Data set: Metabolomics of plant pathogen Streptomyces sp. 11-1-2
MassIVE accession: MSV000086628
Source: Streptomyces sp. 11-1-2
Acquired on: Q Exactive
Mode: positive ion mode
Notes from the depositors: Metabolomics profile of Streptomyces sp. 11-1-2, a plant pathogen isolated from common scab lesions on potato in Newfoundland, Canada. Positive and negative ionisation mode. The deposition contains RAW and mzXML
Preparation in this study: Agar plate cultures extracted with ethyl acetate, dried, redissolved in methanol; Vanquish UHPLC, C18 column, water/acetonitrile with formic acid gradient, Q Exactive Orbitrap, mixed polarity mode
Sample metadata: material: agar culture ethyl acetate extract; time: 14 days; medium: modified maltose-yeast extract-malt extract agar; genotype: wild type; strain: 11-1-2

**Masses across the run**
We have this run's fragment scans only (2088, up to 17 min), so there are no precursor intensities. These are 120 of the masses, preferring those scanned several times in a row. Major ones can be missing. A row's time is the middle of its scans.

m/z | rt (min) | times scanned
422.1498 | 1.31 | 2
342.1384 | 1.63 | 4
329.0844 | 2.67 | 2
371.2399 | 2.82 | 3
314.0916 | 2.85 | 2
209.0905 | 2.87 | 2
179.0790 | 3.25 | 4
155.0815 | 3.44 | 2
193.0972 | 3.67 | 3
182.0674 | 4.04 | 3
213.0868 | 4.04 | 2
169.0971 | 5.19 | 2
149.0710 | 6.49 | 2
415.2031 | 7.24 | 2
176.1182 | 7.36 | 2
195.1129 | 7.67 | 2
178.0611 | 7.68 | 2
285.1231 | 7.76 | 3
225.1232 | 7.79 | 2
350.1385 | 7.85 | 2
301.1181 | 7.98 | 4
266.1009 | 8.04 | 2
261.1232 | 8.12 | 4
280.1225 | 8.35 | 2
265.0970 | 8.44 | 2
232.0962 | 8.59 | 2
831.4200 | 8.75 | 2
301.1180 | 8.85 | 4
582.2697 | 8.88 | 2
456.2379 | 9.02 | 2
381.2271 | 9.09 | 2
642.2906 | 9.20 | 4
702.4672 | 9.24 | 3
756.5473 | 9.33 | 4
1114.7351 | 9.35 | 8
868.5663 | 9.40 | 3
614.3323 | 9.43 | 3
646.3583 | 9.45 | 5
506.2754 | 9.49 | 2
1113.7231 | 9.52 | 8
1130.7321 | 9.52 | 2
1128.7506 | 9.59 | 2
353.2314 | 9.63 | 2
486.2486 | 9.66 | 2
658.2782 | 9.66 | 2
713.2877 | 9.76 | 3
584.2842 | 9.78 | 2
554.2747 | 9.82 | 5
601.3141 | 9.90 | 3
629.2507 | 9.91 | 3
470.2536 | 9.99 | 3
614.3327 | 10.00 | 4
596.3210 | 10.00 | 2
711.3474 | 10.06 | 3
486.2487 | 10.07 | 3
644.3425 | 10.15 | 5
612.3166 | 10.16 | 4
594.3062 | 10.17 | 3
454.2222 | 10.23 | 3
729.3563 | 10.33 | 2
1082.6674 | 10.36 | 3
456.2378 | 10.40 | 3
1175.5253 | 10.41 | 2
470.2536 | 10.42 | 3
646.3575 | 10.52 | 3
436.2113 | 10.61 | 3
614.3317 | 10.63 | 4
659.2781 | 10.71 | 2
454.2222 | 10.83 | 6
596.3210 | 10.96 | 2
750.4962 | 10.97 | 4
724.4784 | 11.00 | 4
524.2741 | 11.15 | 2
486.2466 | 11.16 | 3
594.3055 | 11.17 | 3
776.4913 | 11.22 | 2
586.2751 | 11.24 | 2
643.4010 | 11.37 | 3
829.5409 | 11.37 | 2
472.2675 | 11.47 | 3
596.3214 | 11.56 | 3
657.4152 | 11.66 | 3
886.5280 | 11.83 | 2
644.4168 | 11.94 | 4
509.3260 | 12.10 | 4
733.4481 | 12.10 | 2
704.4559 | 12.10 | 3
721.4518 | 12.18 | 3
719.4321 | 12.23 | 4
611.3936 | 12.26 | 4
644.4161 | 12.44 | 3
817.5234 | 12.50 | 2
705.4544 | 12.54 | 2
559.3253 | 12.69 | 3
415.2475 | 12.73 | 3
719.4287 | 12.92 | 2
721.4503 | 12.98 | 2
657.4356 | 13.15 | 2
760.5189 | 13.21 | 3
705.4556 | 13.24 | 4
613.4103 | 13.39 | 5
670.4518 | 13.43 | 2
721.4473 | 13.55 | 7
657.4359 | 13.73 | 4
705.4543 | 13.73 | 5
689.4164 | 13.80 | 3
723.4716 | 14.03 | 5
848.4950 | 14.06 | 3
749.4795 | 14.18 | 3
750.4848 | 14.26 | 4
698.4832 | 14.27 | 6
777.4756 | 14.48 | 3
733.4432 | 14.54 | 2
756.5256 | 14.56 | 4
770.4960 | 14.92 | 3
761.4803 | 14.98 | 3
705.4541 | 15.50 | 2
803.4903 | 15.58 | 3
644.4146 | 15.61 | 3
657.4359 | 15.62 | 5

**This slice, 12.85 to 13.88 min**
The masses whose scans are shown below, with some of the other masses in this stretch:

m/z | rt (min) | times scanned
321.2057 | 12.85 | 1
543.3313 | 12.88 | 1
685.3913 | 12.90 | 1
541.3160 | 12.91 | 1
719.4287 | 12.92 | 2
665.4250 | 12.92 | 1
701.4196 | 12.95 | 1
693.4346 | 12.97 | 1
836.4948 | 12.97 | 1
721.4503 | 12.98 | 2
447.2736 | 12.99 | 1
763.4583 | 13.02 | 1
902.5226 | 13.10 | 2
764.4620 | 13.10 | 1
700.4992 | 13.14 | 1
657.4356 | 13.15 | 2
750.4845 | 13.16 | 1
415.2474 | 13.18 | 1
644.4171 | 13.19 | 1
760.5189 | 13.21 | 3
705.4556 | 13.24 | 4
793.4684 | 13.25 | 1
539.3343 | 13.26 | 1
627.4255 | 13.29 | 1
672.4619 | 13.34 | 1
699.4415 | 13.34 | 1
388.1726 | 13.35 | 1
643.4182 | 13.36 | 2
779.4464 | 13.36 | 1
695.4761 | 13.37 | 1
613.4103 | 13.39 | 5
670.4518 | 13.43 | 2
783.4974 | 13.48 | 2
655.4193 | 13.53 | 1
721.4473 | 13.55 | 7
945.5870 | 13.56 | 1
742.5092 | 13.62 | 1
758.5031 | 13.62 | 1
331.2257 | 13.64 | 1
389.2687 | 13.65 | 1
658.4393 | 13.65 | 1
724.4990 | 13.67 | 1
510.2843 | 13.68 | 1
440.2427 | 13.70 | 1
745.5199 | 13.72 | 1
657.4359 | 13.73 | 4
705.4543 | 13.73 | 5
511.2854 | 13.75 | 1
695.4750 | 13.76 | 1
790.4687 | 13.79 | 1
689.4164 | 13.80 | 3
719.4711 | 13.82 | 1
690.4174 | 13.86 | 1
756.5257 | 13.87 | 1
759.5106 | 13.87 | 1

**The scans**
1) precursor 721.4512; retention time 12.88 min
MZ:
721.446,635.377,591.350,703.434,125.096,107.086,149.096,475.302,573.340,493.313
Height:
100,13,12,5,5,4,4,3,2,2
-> Low-mass fragments fit 149.096 C10H13O+, 125.096 C8H13O+, 107.086 C8H11+. Formula: undetermined. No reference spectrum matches.

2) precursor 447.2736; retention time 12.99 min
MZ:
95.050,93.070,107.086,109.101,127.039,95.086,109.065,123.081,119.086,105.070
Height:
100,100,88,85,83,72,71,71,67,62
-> Best ion formula, uncertain: C26H39O6+. Estimated probability 0.86.
Annotated peaks: m/z 93.070 C7H9+ | m/z 95.050 C6H7O+ | m/z 95.086 C7H11+ | m/z 105.070 C8H9+ | m/z 107.086 C8H11+ | m/z 109.065 C7H9O+ | m/z 109.101 C8H13+ | m/z 119.086 C9H11+ | m/z 123.081 C8H11O+ | m/z 127.039 C6H7O3+

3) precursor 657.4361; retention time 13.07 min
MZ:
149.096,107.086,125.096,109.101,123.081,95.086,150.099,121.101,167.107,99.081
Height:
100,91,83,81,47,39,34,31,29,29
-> Tentatively C=CC=CCCC1OC2CCC3(C)OC4C(O)CC5(C)OC(CCC=C(C)C(C)=CC=O)C(C)CC5OC4CC3OC2CCC1(C)O or a related isomer (C39H60O8, [M+H]+). Estimated probability 0.51.
Annotated peaks: m/z 95.086 C7H11+ | m/z 99.081 C6H11O+ | m/z 107.086 C8H11+ | m/z 109.101 C8H13+ | m/z 121.101 C9H13+ | m/z 123.081 C8H11O+ | m/z 125.096 C8H13O+ | m/z 149.096 C10H13O+ | m/z 167.107 C10H15O2+
Chance of each structure for C39H60O8 [M+H]+: C=CC=CCCC1OC2CCC3(C)OC4C(O)CC5(C)OC(CCC=C(C)C(C)=CC=O)C(C)CC5OC4CC3OC2CCC1(C)O, p=21% | C=CC=CCCC1CC(C)(O)CC2OC3CC4OC5CC(C)C(CCC=C(C)C(C)=CC=O)OC5(C)CC(O)C4OC3(C)CCC2O1, p=10% | none of these, p=69%

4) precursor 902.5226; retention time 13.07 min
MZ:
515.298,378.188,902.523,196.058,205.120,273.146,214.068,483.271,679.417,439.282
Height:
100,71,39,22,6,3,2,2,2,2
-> C47H77NNaO14+; most likely C47H77NO14 as [M+Na]+. No structure assigned. Estimated probability 0.76.
Annotated peaks: m/z 196.058 C7H11NNaO4+ | m/z 205.120 C11H18NaO2+ | m/z 378.188 C18H29NNaO6+ | m/z 515.298 C28H44NaO7+ | m/z 902.523 C47H77NNaO14+ precursor

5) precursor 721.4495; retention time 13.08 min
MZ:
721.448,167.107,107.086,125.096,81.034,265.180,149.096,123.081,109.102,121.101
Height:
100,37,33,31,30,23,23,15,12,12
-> Candidate ion formulas, none certain: C40H65O11+, score 0.54; C35H65N2O13+, score 0.14. The first would be C40H64O11 as [M+H]+. Assuming C40H65O11+: fragments: 265.180 C16H25O3+, 167.107 C10H15O2+, 149.096 C10H13O+, 125.096 C8H13O+, 123.081 C8H11O+, 121.101 C9H13+, 109.102 C8H13+, 107.086 C8H11+, 81.034 C5H5O+. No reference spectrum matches. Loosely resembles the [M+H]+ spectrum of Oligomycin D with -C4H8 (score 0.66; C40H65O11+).

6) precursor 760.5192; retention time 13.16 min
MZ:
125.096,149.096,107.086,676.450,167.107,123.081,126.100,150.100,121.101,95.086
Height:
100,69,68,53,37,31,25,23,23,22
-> Best ion formula, uncertain: C40H74NO12+. Estimated probability 0.61.
Annotated peaks: m/z 95.086 C7H11+ | m/z 107.086 C8H11+ | m/z 121.101 C9H13+ | m/z 123.081 C8H11O+ | m/z 125.096 C8H13O+ | m/z 149.096 C10H13O+ | m/z 167.107 C10H15O2+

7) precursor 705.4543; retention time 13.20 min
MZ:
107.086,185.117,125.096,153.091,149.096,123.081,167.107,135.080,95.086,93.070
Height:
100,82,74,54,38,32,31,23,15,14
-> Best ion formula, uncertain: C40H65O10+. Estimated probability 0.61.
Annotated peaks: m/z 93.070 C7H9+ | m/z 95.086 C7H11+ | m/z 107.086 C8H11+ | m/z 123.081 C8H11O+ | m/z 125.096 C8H13O+ | m/z 135.080 C9H11O+ | m/z 149.096 C10H13O+ | m/z 153.091 C9H13O2+ | m/z 167.107 C10H15O2+ | m/z 185.117 C10H17O3+

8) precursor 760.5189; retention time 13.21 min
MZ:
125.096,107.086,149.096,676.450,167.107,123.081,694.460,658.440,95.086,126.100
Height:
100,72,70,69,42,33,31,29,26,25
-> Best ion formula, uncertain: C40H74NO12+. Estimated probability 0.61.
Annotated peaks: m/z 95.086 C7H11+ | m/z 107.086 C8H11+ | m/z 123.081 C8H11O+ | m/z 125.096 C8H13O+ | m/z 149.096 C10H13O+ | m/z 167.107 C10H15O2+

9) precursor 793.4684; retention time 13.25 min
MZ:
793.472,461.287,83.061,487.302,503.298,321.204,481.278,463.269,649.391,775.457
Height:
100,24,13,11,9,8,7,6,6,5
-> Low-mass fragments fit 83.061 C4H7N2+. Formula: undetermined. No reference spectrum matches.

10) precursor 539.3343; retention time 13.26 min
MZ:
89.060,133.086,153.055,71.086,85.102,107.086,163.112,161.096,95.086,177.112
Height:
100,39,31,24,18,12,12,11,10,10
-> Candidate ion formulas, none certain: C26H52O9P+, score 0.74. The first would be C26H51O9P as [M+H]+. Assuming C26H52O9P+: peaks explained: 177.112 C8H17O4+, 163.112 C11H15O+, 161.096 C11H13O+, 153.055 C8H9O3+, 133.086 C6H13O3+, 107.086 C8H11+, 95.086 C7H11+, 89.060 C4H9O2+, 85.102 C6H13+, 71.086 C5H11+. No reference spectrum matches.

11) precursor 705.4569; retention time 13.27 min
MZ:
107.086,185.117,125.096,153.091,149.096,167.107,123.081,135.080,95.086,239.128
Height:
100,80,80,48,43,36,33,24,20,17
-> Best ion formula, uncertain: C40H65O10+. Estimated probability 0.61.
Annotated peaks: m/z 95.086 C7H11+ | m/z 107.086 C8H11+ | m/z 123.081 C8H11O+ | m/z 125.096 C8H13O+ | m/z 135.080 C9H11O+ | m/z 149.096 C10H13O+ | m/z 153.091 C9H13O2+ | m/z 167.107 C10H15O2+ | m/z 185.117 C10H17O3+ | m/z 239.128 C13H19O4+

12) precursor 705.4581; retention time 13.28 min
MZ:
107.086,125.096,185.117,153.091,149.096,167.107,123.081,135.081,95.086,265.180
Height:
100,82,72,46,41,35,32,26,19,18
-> Best ion formula, uncertain: C40H65O10+. Estimated probability 0.61.
Annotated peaks: m/z 95.086 C7H11+ | m/z 107.086 C8H11+ | m/z 123.081 C8H11O+ | m/z 125.096 C8H13O+ | m/z 135.081 C9H11O+ | m/z 149.096 C10H13O+ | m/z 153.091 C9H13O2+ | m/z 167.107 C10H15O2+ | m/z 185.117 C10H17O3+ | m/z 265.180 C16H25O3+

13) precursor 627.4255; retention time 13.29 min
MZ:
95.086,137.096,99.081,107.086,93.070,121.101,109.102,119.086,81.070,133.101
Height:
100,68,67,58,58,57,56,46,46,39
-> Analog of carbenoxolone (CC1(C(=O)O)CCC2(C)CCC3(C)C(=CC(=O)C4C5(C)CCC(OC(=O)CCC(=O)O)C(C)(C)C5CCC43C)C2C1); mass difference +56.0626, +C4H8. That gives C38H58O7 ([M+H]+). The formula is firmer than the structure.
Annotated peaks: m/z 81.070 C6H9+ | m/z 93.070 C7H9+ | m/z 95.086 C7H11+ | m/z 107.086 C8H11+ | m/z 109.102 C8H13+ | m/z 119.086 C9H11+ | m/z 121.101 C9H13+ | m/z 133.101 C10H13+

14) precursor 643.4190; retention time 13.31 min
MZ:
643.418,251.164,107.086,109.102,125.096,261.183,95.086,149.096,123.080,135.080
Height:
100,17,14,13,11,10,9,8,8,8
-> Low-mass fragments fit 149.096 C10H13O+, 135.080 C9H11O+, 125.096 C8H13O+, 123.080 C8H11O+, 109.102 C8H13+, 107.086 C8H11+, 95.086 C7H11+. Formula: undetermined. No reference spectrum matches. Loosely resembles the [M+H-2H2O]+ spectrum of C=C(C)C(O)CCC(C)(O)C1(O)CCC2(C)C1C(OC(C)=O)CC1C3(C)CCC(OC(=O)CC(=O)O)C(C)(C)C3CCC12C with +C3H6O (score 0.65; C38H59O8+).

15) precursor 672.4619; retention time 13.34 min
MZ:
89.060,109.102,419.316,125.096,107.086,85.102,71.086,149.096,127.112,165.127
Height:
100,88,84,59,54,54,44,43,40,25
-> Low-mass fragments fit 165.127 C11H17O+, 149.096 C10H13O+, 127.112 C8H15O+, 125.096 C8H13O+, 109.102 C8H13+, 107.086 C8H11+, 89.060 C4H9O2+, 85.102 C6H13+. Possible markers: 89.060 (polyethylene glycol unit). Candidate ion formulas, none certain: C35H66N3O7S+, score 0.11; C36H67NO8P+, score 0.09. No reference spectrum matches.

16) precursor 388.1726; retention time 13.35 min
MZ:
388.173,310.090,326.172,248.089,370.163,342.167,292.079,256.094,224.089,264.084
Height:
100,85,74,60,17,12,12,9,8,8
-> Composition C19H27NNaO6+; not identified further. Estimated probability 0.97.
Annotated peaks: m/z 224.089 C9H15NNaO4+ | m/z 248.089 C11H15NNaO4+ | m/z 256.094 C13H15NNaO3+ | m/z 264.084 C11H15NNaO5+ | m/z 326.172 C18H25NNaO3+ | m/z 370.163 C19H25NNaO5+ | m/z 388.173 C19H27NNaO6+ precursor

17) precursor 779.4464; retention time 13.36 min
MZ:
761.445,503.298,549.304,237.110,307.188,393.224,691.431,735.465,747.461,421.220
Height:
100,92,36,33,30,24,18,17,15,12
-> Formula: undetermined. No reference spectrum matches.

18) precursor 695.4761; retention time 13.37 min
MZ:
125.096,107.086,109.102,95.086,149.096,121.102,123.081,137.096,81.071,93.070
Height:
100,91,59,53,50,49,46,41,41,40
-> Best ion formula, uncertain: C39H67O10+. Estimated probability 0.79.
Annotated peaks: m/z 81.071 C6H9+ | m/z 93.070 C7H9+ | m/z 95.086 C7H11+ | m/z 107.086 C8H11+ | m/z 109.102 C8H13+ | m/z 121.102 C9H13+ | m/z 123.081 C8H11O+ | m/z 125.096 C8H13O+ | m/z 137.096 C9H13O+ | m/z 149.096 C10H13O+
Chance of each structure for C39H66O10 [M+H]+: CC1CC(C)C(O)(CO)OC1C1CC(C)C(C2(C)CCC(C3(C)CC(C)C4(OC(CC5CCC(C)C(C(C)C(=O)O)O5)CCC4C)O3)O2)O1, p=4% | COC1CC(CC2CCC(C)C(C(C)C(=O)O)O2)OC2(OC(C)(C3CCC(C)(C4OC(C5OC(O)C(C)CC5C)CC4C)O3)CC2C)C1C, p=4% | CC(=CC(C)C(=O)O)CCC(O)CC1CC(O)C(C)C2(O1)OC(C)(C1CCC(C)(C3OC(C4OC(CO)C(C)CC4C)CC3C)O1)CC2C, p=4% | none of these, p=88%

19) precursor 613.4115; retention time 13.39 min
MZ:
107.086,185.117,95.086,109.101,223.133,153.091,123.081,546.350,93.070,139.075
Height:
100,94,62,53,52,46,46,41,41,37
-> C37H57O7+; most likely C37H56O7 as [M+H]+. No structure assigned. Estimated probability 0.75.
Annotated peaks: m/z 93.070 C7H9+ | m/z 95.086 C7H11+ | m/z 107.086 C8H11+ | m/z 109.101 C8H13+ | m/z 123.081 C8H11O+ | m/z 139.075 C8H11O2+ | m/z 153.091 C9H13O2+ | m/z 185.117 C10H17O3+ | m/z 223.133 C13H19O3+

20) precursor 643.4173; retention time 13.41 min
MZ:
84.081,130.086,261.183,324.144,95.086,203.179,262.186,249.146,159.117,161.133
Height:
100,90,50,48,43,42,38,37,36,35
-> Low-mass fragments fit 161.133 C12H17+, 159.117 C12H15+, 130.086 C6H12NO2+, 95.086 C7H11+, 84.081 C5H10N+. Possible markers: 84.081 (lysine or pipecolate immonium). Formula: undetermined. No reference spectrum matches.

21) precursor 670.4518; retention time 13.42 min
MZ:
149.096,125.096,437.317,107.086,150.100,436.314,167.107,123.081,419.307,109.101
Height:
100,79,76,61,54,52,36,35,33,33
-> C36H64NO10+; most likely C36H60O10 as [M+NH4]+. No structure assigned. Estimated probability 0.96.
Annotated peaks: m/z 107.086 C8H11+ | m/z 109.101 C8H13+ | m/z 123.081 C8H11O+ | m/z 125.096 C8H13O+ | m/z 149.096 C10H13O+ | m/z 167.107 C10H15O2+

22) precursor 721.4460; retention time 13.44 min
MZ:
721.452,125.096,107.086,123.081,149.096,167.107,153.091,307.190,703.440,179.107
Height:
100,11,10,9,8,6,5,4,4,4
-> Low-mass fragments fit 149.096 C10H13O+, 125.096 C8H13O+, 123.081 C8H11O+, 107.086 C8H11+. Formula: undetermined. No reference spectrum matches.

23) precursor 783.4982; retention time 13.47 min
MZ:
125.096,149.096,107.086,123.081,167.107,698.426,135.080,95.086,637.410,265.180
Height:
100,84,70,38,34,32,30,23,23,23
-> Low-mass fragments fit 149.096 C10H13O+, 135.080 C9H11O+, 125.096 C8H13O+, 123.081 C8H11O+, 107.086 C8H11+, 95.086 C7H11+. Formula: undetermined. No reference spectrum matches.

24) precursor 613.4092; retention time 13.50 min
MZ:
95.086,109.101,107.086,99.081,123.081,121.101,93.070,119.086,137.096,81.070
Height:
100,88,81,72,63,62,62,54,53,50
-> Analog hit: carbenoxolone | CC1(C(=O)O)CCC2(C)CCC3(C)C(=CC(=O)C4C5(C)CCC(OC(=O)CCC(=O)O)C(C)(C)C5CCC43C)C2C1 | [M+H]+ | delta +42.0470 | +C3H6. So [M+H]+ of C37H56O7. The scaffold is a hypothesis.
Annotated peaks: m/z 81.070 C6H9+ | m/z 93.070 C7H9+ | m/z 95.086 C7H11+ | m/z 107.086 C8H11+ | m/z 109.101 C8H13+ | m/z 119.086 C9H11+ | m/z 121.101 C9H13+ | m/z 123.081 C8H11O+ | m/z 137.096 C9H13O+

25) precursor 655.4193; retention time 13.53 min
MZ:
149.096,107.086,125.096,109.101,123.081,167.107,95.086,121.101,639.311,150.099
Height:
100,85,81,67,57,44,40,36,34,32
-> Low-mass fragments fit 149.096 C10H13O+, 125.096 C8H13O+, 123.081 C8H11O+, 121.101 C9H13+, 109.101 C8H13+, 107.086 C8H11+, 95.086 C7H11+. Candidate ion formulas, none certain: C39H59O8+, score 0.18. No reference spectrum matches. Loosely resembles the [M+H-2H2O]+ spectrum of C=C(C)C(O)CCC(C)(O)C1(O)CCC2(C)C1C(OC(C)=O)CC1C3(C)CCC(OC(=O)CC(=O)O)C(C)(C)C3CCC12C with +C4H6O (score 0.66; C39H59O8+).

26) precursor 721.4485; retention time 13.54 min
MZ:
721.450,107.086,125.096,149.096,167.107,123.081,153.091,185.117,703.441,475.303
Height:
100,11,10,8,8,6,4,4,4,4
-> Precursor loses H2O to 703.441. Candidate ion formulas, none certain: C35H65N2O13+, score 0.77. Assuming C35H65N2O13+: assigned ions: 703.441 C35H63N2O12+, 475.303 C23H43N2O8+, 185.117 C10H17O3+, 167.107 C10H15O2+, 153.091 C9H13O2+, 149.096 C10H13O+, 125.096 C8H13O+, 123.081 C8H11O+, 107.086 C8H11+. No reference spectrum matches.

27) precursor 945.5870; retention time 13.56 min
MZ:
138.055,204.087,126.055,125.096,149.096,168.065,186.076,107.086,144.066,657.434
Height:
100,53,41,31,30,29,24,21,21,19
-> C48H85N2O16+; most likely C48H81NO16 as [M+NH4]+. No structure assigned. Estimated probability 0.98. Class: Organooxygen compounds.
Annotated peaks: m/z 107.086 C8H11+ | m/z 125.096 C8H13O+ | m/z 126.055 C6H8NO2+ | m/z 138.055 C7H8NO2+ | m/z 144.066 C6H10NO3+ | m/z 149.096 C10H13O+ | m/z 168.065 C8H10NO3+ | m/z 186.076 C8H12NO4+ | m/z 204.087 C8H14NO5+ | m/z 657.434 C34H61N2O10+

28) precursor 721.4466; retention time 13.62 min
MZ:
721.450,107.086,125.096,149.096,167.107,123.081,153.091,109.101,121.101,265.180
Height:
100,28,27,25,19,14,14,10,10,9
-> Low-mass fragments fit 149.096 C10H13O+, 125.096 C8H13O+, 123.081 C8H11O+, 121.101 C9H13+, 109.101 C8H13+, 107.086 C8H11+. Candidate ion formulas, none certain: C47H61O6+, score 0.43. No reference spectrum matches.

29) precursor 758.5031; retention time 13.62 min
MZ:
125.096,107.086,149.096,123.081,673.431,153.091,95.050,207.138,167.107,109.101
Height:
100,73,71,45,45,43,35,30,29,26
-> Low-mass fragments fit 149.096 C10H13O+, 125.096 C8H13O+, 123.081 C8H11O+, 109.101 C8H13+, 107.086 C8H11+, 95.050 C6H7O+. Candidate ion formulas, none certain: C40H72NO12+, score 0.34. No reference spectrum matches.

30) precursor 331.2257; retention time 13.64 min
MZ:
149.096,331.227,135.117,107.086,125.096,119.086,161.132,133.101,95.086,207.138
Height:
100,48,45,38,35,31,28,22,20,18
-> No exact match. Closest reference: FA 18:4;O ([M+H-H2O]+ 275.2006), shifted by +56.0262 (+C3H4O). That gives C21H31O3+. Treat the relationship as a lead only.
Annotated peaks: m/z 95.086 C7H11+ | m/z 107.086 C8H11+ | m/z 119.086 C9H11+ | m/z 125.096 C8H13O+ | m/z 133.101 C10H13+ | m/z 135.117 C10H15+ | m/z 149.096 C10H13O+ | m/z 161.132 C12H17+ | m/z 331.227 C21H31O3+ precursor

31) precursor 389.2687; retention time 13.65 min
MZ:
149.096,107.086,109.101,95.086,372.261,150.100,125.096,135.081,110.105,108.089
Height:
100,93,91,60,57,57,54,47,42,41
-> Best ion formula, uncertain: C24H37O4+. Estimated probability 0.81.
Annotated peaks: m/z 95.086 C7H11+ | m/z 107.086 C8H11+ | m/z 109.101 C8H13+ | m/z 125.096 C8H13O+ | m/z 135.081 C9H11O+ | m/z 149.096 C10H13O+

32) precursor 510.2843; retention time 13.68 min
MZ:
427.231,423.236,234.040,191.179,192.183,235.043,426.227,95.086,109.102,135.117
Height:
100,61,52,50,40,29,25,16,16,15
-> Low-mass fragments fit 135.117 C10H15+, 109.102 C8H13+, 95.086 C7H11+. Formula: undetermined. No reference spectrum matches.

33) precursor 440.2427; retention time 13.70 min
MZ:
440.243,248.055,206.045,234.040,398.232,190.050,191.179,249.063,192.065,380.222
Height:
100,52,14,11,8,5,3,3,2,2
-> C26H34NO5+; most likely C26H33NO5 as [M+H]+. No structure assigned. Estimated probability 0.83.
Annotated peaks: m/z 190.050 C10H8NO3+ | m/z 191.179 C14H23+ | m/z 192.065 C10H10NO3+ | m/z 206.045 C10H8NO4+ | m/z 234.040 C11H8NO5+ | m/z 248.055 C12H10NO5+ | m/z 380.222 C24H30NO3+ | m/z 398.232 C24H32NO4+ | m/z 440.243 C26H34NO5+ precursor
Chance of each structure for C26H33NO5 [M+H]+: COC(=O)c1ccc2c3c(c(O)c(O)c2n1)OC1(C)CCC2C(C)(C)CCCC2(C)C1C3 (in silico), p=10% | none of these, p=90%

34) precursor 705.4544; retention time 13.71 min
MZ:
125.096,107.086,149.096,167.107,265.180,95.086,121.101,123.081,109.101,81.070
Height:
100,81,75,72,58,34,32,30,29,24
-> Best ion formula, uncertain: C40H65O10+. Estimated probability 0.61.
Annotated peaks: m/z 81.070 C6H9+ | m/z 95.086 C7H11+ | m/z 107.086 C8H11+ | m/z 109.101 C8H13+ | m/z 121.101 C9H13+ | m/z 123.081 C8H11O+ | m/z 125.096 C8H13O+ | m/z 149.096 C10H13O+ | m/z 167.107 C10H15O2+ | m/z 265.180 C16H25O3+

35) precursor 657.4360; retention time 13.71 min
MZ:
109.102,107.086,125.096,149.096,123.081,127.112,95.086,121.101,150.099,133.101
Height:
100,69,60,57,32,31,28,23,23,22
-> Tentatively C=CC=CCCC1OC2CCC3(C)OC4C(O)CC5(C)OC(CCC=C(C)C(C)=CC=O)C(C)CC5OC4CC3OC2CCC1(C)O or a related isomer (C39H60O8, [M+H]+). Estimated probability 0.51.
Annotated peaks: m/z 95.086 C7H11+ | m/z 107.086 C8H11+ | m/z 109.102 C8H13+ | m/z 121.101 C9H13+ | m/z 123.081 C8H11O+ | m/z 125.096 C8H13O+ | m/z 127.112 C8H15O+ | m/z 133.101 C10H13+ | m/z 149.096 C10H13O+
Chance of each structure for C39H60O8 [M+H]+: C=CC=CCCC1OC2CCC3(C)OC4C(O)CC5(C)OC(CCC=C(C)C(C)=CC=O)C(C)CC5OC4CC3OC2CCC1(C)O, p=21% | C=CC=CCCC1CC(C)(O)CC2OC3CC4OC5CC(C)C(CCC=C(C)C(C)=CC=O)OC5(C)CC(O)C4OC3(C)CCC2O1, p=10% | none of these, p=69%

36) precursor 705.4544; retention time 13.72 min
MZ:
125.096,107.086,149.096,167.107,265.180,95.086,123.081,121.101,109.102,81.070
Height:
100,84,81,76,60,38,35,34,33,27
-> Best ion formula, uncertain: C40H65O10+. Estimated probability 0.61.
Annotated peaks: m/z 81.070 C6H9+ | m/z 95.086 C7H11+ | m/z 107.086 C8H11+ | m/z 109.102 C8H13+ | m/z 121.101 C9H13+ | m/z 123.081 C8H11O+ | m/z 125.096 C8H13O+ | m/z 149.096 C10H13O+ | m/z 167.107 C10H15O2+ | m/z 265.180 C16H25O3+

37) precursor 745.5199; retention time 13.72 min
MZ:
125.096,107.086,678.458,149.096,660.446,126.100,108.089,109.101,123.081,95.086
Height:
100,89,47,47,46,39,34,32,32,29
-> Low-mass fragments fit 149.096 C10H13O+, 125.096 C8H13O+, 123.081 C8H11O+, 109.101 C8H13+, 107.086 C8H11+, 95.086 C7H11+. Formula: undetermined. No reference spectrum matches.

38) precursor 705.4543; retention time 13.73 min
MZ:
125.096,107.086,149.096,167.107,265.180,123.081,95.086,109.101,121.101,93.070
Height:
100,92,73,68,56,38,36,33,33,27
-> Best ion formula, uncertain: C40H65O10+. Estimated probability 0.61.
Annotated peaks: m/z 93.070 C7H9+ | m/z 95.086 C7H11+ | m/z 107.086 C8H11+ | m/z 109.101 C8H13+ | m/z 121.101 C9H13+ | m/z 123.081 C8H11O+ | m/z 125.096 C8H13O+ | m/z 149.096 C10H13O+ | m/z 167.107 C10H15O2+ | m/z 265.180 C16H25O3+

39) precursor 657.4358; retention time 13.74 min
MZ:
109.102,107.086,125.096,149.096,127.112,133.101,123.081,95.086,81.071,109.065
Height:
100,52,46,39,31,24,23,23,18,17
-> Tentatively C=CC=CCCC1OC2CCC3(C)OC4C(O)CC5(C)OC(CCC=C(C)C(C)=CC=O)C(C)CC5OC4CC3OC2CCC1(C)O or a related isomer (C39H60O8, [M+H]+). Estimated probability 0.50.
Annotated peaks: m/z 81.071 C6H9+ | m/z 95.086 C7H11+ | m/z 107.086 C8H11+ | m/z 109.065 C7H9O+ | m/z 109.102 C8H13+ | m/z 123.081 C8H11O+ | m/z 125.096 C8H13O+ | m/z 127.112 C8H15O+ | m/z 133.101 C10H13+ | m/z 149.096 C10H13O+
Chance of each structure for C39H60O8 [M+H]+: C=CC=CCCC1OC2CCC3(C)OC4C(O)CC5(C)OC(CCC=C(C)C(C)=CC=O)C(C)CC5OC4CC3OC2CCC1(C)O, p=21% | C=CC=CCCC1CC(C)(O)CC2OC3CC4OC5CC(C)C(CCC=C(C)C(C)=CC=O)OC5(C)CC(O)C4OC3(C)CCC2O1, p=10% | none of these, p=69%

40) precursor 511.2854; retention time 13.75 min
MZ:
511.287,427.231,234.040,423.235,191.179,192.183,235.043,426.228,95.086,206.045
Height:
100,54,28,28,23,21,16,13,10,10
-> Low-mass fragments fit 95.086 C7H11+. Formula: undetermined. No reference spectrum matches.

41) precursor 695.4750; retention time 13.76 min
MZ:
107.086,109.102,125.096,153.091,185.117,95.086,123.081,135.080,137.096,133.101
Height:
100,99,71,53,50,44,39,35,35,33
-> Best ion formula, uncertain: C39H67O10+. Estimated probability 0.79.
Annotated peaks: m/z 95.086 C7H11+ | m/z 107.086 C8H11+ | m/z 109.102 C8H13+ | m/z 123.081 C8H11O+ | m/z 125.096 C8H13O+ | m/z 133.101 C10H13+ | m/z 135.080 C9H11O+ | m/z 137.096 C9H13O+ | m/z 153.091 C9H13O2+ | m/z 185.117 C10H17O3+
Chance of each structure for C39H66O10 [M+H]+: CC1CC(C)C(O)(CO)OC1C1CC(C)C(C2(C)CCC(C3(C)CC(C)C4(OC(CC5CCC(C)C(C(C)C(=O)O)O5)CCC4C)O3)O2)O1, p=4% | COC1CC(CC2CCC(C)C(C(C)C(=O)O)O2)OC2(OC(C)(C3CCC(C)(C4OC(C5OC(O)C(C)CC5C)CC4C)O3)CC2C)C1C, p=4% | CC(=CC(C)C(=O)O)CCC(O)CC1CC(O)C(C)C2(O1)OC(C)(C1CCC(C)(C3OC(C4OC(CO)C(C)CC4C)CC3C)O1)CC2C, p=4% | none of these, p=88%

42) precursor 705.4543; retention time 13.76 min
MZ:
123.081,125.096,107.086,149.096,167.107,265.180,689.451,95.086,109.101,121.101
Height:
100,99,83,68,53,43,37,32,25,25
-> Best ion formula, uncertain: C40H65O10+. Estimated probability 0.61.
Annotated peaks: m/z 95.086 C7H11+ | m/z 107.086 C8H11+ | m/z 109.101 C8H13+ | m/z 121.101 C9H13+ | m/z 123.081 C8H11O+ | m/z 125.096 C8H13O+ | m/z 149.096 C10H13O+ | m/z 167.107 C10H15O2+ | m/z 265.180 C16H25O3+

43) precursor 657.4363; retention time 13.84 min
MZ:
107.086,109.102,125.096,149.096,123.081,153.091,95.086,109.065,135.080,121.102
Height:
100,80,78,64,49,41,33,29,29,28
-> Tentatively C=CC=CCCC1OC2CCC3(C)OC4C(O)CC5(C)OC(CCC=C(C)C(C)=CC=O)C(C)CC5OC4CC3OC2CCC1(C)O or a related isomer (C39H60O8, [M+H]+). Estimated probability 0.51.
Annotated peaks: m/z 95.086 C7H11+ | m/z 107.086 C8H11+ | m/z 109.065 C7H9O+ | m/z 109.102 C8H13+ | m/z 121.102 C9H13+ | m/z 123.081 C8H11O+ | m/z 125.096 C8H13O+ | m/z 135.080 C9H11O+ | m/z 149.096 C10H13O+ | m/z 153.091 C9H13O2+
Chance of each structure for C39H60O8 [M+H]+: C=CC=CCCC1OC2CCC3(C)OC4C(O)CC5(C)OC(CCC=C(C)C(C)=CC=O)C(C)CC5OC4CC3OC2CCC1(C)O, p=21% | C=CC=CCCC1CC(C)(O)CC2OC3CC4OC5CC(C)C(CCC=C(C)C(C)=CC=O)OC5(C)CC(O)C4OC3(C)CCC2O1, p=10% | none of these, p=69%

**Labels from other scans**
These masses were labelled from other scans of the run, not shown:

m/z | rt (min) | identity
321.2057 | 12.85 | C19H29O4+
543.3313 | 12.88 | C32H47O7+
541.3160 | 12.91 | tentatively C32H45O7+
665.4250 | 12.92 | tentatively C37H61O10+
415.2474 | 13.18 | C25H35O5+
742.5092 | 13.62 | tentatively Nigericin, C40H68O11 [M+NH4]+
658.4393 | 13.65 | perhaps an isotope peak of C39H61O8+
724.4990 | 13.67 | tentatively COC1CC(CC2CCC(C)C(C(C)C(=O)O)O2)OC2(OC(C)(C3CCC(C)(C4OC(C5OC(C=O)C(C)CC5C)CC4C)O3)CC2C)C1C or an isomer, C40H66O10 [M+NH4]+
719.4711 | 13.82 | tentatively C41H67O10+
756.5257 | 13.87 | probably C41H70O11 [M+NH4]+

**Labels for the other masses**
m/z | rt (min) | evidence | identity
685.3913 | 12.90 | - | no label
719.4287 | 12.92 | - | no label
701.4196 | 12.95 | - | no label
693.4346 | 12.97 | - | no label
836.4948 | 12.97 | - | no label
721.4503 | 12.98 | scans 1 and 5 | no label
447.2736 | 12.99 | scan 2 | tentatively C26H39O6+
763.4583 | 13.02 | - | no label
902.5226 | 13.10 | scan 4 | probably C47H77NO14 [M+Na]+
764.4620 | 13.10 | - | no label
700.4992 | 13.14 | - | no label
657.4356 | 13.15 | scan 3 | tentatively C=CC=CCCC1OC2CCC3(C)OC4C(O)CC5(C)OC(CCC=C(C)C(C)=CC=O)C(C)CC5OC4CC3OC2CCC1(C)O or an isomer, C39H60O8 [M+H]+
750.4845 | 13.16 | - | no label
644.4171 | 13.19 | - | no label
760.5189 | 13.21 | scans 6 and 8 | tentatively C40H74NO12+
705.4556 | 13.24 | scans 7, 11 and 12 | tentatively C40H65O10+
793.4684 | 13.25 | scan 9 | no label
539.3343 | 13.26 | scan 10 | no label
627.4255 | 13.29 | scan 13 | probably C38H58O7 [M+H]+
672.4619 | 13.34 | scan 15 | no label
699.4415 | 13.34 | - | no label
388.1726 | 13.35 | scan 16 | C19H27NNaO6+
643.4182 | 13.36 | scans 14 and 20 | no label
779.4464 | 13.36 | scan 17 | no label
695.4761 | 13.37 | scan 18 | tentatively C39H67O10+
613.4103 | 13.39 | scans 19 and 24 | probably C37H56O7 [M+H]+
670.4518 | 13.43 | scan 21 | probably C36H60O10 [M+NH4]+
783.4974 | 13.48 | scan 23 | no label
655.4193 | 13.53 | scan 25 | no label
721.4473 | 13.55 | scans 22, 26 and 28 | no label
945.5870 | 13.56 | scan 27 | probably C48H81NO16 [M+NH4]+
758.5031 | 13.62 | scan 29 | no label
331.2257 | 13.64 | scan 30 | C21H31O3+
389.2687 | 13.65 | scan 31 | tentatively C24H37O4+
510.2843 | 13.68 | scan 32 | no label
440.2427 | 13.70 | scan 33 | probably C26H33NO5 [M+H]+
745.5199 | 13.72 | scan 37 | no label
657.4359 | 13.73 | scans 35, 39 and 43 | tentatively C=CC=CCCC1OC2CCC3(C)OC4C(O)CC5(C)OC(CCC=C(C)C(C)=CC=O)C(C)CC5OC4CC3OC2CCC1(C)O or an isomer, C39H60O8 [M+H]+
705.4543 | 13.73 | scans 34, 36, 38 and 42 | tentatively C40H65O10+
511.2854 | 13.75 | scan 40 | no label
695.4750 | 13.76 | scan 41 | tentatively C39H67O10+
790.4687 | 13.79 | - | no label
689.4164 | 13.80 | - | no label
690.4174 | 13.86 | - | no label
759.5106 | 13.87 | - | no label